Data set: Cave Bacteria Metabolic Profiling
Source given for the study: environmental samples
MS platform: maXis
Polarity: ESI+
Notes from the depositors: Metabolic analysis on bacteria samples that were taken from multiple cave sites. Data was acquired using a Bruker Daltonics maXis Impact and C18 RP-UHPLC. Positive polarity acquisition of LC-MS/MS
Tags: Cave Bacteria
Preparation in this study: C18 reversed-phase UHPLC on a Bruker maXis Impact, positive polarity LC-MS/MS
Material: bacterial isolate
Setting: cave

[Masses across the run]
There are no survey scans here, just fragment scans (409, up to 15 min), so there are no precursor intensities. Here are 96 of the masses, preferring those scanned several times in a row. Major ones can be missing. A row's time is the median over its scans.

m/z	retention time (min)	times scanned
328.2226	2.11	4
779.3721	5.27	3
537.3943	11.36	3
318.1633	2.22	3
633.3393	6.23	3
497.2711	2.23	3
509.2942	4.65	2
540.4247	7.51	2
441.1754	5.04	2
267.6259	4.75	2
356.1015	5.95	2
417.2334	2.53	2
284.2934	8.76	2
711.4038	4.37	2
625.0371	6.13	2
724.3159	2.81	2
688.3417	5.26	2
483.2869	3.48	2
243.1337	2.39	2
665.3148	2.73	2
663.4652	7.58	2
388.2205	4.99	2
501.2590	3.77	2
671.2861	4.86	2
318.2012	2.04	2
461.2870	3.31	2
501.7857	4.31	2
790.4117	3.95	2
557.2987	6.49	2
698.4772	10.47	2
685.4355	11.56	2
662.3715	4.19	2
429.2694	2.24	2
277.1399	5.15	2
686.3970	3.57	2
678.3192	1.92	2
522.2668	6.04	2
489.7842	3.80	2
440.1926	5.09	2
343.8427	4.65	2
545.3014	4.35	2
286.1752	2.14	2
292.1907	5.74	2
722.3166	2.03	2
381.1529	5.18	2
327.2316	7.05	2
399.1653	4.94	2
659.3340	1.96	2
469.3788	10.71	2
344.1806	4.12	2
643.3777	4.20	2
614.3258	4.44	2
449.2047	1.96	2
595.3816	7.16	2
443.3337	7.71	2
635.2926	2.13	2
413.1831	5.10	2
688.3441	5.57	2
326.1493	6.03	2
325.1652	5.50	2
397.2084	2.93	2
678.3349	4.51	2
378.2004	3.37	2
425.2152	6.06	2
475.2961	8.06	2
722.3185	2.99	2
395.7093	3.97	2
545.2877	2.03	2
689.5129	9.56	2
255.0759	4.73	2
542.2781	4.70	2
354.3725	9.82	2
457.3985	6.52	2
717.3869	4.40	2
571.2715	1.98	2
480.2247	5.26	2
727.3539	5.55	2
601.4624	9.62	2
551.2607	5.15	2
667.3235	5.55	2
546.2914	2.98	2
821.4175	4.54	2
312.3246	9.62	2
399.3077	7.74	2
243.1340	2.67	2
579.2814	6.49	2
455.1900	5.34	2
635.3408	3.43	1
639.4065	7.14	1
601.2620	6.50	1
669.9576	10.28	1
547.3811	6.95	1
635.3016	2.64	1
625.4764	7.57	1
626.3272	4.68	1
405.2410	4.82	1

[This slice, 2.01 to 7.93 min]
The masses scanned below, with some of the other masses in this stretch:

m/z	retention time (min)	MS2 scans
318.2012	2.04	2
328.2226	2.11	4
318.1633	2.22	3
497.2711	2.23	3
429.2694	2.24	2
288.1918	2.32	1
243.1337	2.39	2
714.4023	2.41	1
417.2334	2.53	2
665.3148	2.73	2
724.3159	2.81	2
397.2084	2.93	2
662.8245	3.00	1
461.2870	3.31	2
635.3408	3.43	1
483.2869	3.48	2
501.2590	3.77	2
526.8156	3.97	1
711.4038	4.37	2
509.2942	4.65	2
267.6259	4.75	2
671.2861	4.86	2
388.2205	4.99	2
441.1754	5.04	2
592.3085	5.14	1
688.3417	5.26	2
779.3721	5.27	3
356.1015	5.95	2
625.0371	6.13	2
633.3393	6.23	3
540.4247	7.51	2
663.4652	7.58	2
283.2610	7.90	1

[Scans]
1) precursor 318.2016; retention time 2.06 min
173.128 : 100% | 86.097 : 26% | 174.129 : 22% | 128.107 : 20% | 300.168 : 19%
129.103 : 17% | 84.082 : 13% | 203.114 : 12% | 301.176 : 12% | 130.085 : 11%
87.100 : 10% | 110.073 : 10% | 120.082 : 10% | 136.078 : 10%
Formula C14H27N3O5 ([M+H]+), rings plus double bonds: 3. No structure assigned.
Assigned peaks: 84.082 C5H10N+; 86.097 C5H12N+; 120.082 C8H10N+; 128.107 C7H14NO+; 129.103 C6H13N2O+; 130.085 C6H12NO2+; 173.128 C8H17N2O2+; 301.176 C14H25N2O5+ loss of NH3

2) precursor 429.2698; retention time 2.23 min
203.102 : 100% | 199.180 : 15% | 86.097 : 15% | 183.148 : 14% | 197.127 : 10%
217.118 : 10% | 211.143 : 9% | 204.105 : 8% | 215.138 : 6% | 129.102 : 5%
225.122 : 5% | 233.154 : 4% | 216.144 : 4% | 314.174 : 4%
Ion C20H37N4O6+, likely [M+H]+ of C20H36N4O6; structure open. Likely class: Polypeptides.
Assigned peaks: 86.097 C5H12N+; 129.102 C6H13N2O+; 183.148 C10H19N2O+; 197.127 C10H17N2O2+; 199.180 C11H23N2O+; 203.102 C8H15N2O4+; 211.143 C11H19N2O2+; 215.138 C10H19N2O3+; 217.118 C9H17N2O4+

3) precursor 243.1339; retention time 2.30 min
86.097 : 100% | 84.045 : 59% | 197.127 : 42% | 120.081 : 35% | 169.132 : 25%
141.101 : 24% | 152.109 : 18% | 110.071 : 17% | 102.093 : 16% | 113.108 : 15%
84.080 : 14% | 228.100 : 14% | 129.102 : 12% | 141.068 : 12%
The ion is C11H19N2O4+.
Assigned peaks: 84.045 C4H6NO+; 84.080 C5H10N+; 86.097 C5H12N+; 102.093 C5H12NO+; 113.108 C6H13N2+; 120.081 C8H10N+; 129.102 C6H13N2O+; 141.101 C7H13N2O+; 152.109 C9H14NO+ loss of C2H5NO3; 169.132 C9H17N2O+ loss of C2H2O3; 197.127 C10H17N2O2+ loss of CH2O2

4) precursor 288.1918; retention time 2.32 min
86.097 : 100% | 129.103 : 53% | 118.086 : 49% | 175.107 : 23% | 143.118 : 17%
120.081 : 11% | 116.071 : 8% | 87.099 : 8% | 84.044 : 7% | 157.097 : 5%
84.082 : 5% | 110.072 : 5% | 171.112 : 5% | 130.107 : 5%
Ion C13H26N3O4+, likely [M+H]+ of C13H25N3O4; structure open. Likely class: Polypeptides.
Chance of each structure for C13H25N3O4 [M+H]+: Ile-Gly-Val, CCC(C)C(N)C(=O)NCC(=O)NC(C(=O)O)C(C)C, p=13%; Leu-Gly-Val, CC(C)CC(N)C(=O)NCC(=O)NC(C(=O)O)C(C)C, p=11%; not listed, p=76%
Assigned peaks: 84.044 C4H6NO+; 84.082 C5H10N+; 86.097 C5H12N+; 110.072 C5H8N3+; 116.071 C5H10NO2+; 118.086 C5H12NO2+; 120.081 C8H10N+; 129.103 C6H13N2O+; 143.118 C7H15N2O+; 157.097 C7H13N2O2+; 171.112 C8H15N2O2+; 175.107 C7H15N2O3+

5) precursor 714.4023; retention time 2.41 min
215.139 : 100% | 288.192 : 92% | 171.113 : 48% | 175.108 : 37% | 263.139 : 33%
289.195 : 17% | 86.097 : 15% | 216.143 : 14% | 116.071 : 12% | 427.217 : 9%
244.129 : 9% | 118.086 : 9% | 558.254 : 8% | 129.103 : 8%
Small ions: 118.086 C5H12NO2+, 116.071 C5H10NO2+, 86.097 C5H12N+. No formula scored well. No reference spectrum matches.

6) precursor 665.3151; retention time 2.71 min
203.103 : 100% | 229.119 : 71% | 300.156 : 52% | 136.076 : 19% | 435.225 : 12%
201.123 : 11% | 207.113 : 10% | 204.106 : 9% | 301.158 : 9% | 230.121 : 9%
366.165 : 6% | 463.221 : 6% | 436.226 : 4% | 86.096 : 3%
Ion C30H45N6O11+, likely [M+H]+ of C30H44N6O11; structure open. Likely class: Polypeptides.
Chance of each structure for C30H44N6O11 [M+H]+: CC(C)CC(N)C(=O)NC(CC(=O)O)C(=O)NC(C)C(=O)NC(Cc1ccc(O)cc1)C(=O)N1CCCC1C(=O)NC(CO)C(=O)O (in silico), p=17%; not listed, p=83%
Assigned peaks: 136.076 C8H10NO+; 201.123 C9H17N2O3+; 207.113 C11H15N2O2+

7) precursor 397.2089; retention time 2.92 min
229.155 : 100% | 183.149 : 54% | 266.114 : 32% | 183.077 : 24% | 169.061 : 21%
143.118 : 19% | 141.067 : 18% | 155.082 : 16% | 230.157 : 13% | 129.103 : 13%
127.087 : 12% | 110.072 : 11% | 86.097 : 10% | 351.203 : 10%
Ion C18H29N4O6+, likely [M+H]+ of C18H28N4O6; structure open.
Chance of each structure for C18H28N4O6 [M+H]+: CCC(C)C(NC(=O)C1CCCN1C(=O)CNC(=O)C1CCC(=O)N1)C(=O)O (in silico), p=12%; CC(C)CC(NC(=O)C1CCCN1C(=O)CNC(=O)C1CCC(=O)N1)C(=O)O (in silico), p=6%; not listed, p=82%
Assigned peaks: 86.097 C5H12N+; 110.072 C5H8N3+; 127.087 C6H11N2O+; 129.103 C6H13N2O+; 141.067 C6H9N2O2+; 143.118 C7H15N2O+; 155.082 C7H11N2O2+; 169.061 C7H9N2O3+; 183.077 C8H11N2O3+; 183.149 C10H19N2O+; 229.155 C11H21N2O3+; 266.114 C12H16N3O4+; 351.203 C17H27N4O4+ loss of CH2O2

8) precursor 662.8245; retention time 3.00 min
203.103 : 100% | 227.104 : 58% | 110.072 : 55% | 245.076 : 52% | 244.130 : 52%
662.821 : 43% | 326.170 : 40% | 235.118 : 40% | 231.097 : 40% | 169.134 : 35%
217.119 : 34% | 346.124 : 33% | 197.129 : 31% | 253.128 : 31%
No formula scored well. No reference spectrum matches.

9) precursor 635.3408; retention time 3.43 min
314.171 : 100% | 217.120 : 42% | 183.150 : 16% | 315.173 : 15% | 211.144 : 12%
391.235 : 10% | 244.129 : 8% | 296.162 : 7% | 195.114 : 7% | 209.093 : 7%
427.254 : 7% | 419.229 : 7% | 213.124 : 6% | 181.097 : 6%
Ion C30H47N6O9+, likely [M+H]+ of C30H46N6O9; structure open.
Chance of each structure for C30H46N6O9 [M+H]+: CC(C)CC(NC(=O)C1CCCN1C(=O)C1CCC(=O)N1)C(=O)N1CCCC1C(=O)N1CCCC1C(=O)NC(C(=O)O)C(C)O (in silico), p=13%; CCC(C)C(NC(=O)C1CCCN1C(=O)C1CCC(=O)N1)C(=O)N1CCCC1C(=O)N1CCCC1C(=O)NC(C(=O)O)C(C)O (in silico), p=3%; not listed, p=84%
Assigned peaks: 181.097 C9H13N2O2+; 183.150 C10H19N2O+; 195.114 C10H15N2O2+; 209.093 C10H13N2O3+; 211.144 C11H19N2O2+; 213.124 C10H17N2O3+; 244.129 C10H18N3O4+; 314.171 C14H24N3O5+

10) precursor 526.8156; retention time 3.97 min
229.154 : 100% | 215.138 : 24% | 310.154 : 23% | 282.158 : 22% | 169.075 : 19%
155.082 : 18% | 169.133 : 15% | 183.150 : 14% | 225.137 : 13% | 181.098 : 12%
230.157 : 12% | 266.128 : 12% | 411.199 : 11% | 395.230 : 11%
No formula scored well. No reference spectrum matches.

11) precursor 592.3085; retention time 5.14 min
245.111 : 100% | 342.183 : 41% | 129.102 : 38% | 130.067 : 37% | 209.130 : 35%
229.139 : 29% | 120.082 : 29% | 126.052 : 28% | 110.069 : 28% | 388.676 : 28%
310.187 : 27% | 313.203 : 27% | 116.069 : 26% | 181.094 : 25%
Best ion formula, uncertain: C27H42N7O8+. The call may need more than this one scan.
Assigned peaks: 120.082 C8H10N+; 129.102 C6H13N2O+; 130.067 C9H8N+; 181.094 C4H13N4O4+; 209.130 C11H17N2O2+; 229.139 C8H17N6O2+

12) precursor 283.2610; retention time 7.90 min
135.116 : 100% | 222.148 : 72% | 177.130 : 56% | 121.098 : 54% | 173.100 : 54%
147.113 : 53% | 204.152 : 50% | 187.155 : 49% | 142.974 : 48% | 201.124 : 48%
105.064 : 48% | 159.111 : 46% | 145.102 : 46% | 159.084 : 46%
Best ion formula, uncertain: C18H35O2+. This scan alone may not settle the call. Much of the strong signal is not assigned to this ion.

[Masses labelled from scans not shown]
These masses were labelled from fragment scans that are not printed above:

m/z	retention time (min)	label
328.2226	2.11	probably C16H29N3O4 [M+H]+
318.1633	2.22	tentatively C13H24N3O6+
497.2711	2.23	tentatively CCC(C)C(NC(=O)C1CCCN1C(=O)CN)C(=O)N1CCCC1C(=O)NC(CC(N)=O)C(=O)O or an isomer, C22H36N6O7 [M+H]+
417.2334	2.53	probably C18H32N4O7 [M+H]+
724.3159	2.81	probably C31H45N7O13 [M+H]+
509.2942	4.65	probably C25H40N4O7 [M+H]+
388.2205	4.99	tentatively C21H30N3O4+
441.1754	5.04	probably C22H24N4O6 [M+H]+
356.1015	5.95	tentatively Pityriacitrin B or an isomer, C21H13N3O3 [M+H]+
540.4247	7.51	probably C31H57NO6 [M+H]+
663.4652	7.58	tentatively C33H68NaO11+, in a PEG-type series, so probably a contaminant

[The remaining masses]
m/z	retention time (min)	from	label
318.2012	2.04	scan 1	probably C14H27N3O5 [M+H]+
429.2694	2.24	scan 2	probably C20H36N4O6 [M+H]+
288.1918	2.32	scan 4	probably C13H25N3O4 [M+H]+
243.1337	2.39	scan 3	C11H19N2O4+
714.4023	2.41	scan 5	not assigned
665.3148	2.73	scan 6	probably C30H44N6O11 [M+H]+
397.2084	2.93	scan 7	probably C18H28N4O6 [M+H]+
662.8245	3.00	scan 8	not assigned
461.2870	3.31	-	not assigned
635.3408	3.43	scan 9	probably C30H46N6O9 [M+H]+
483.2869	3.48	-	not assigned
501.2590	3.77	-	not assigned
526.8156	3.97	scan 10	not assigned
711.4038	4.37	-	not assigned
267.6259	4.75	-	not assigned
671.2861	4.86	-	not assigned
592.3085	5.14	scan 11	tentatively C27H42N7O8+
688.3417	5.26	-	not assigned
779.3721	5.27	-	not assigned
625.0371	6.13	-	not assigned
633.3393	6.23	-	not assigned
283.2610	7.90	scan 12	tentatively C18H35O2+ (the spectrum may be mixed)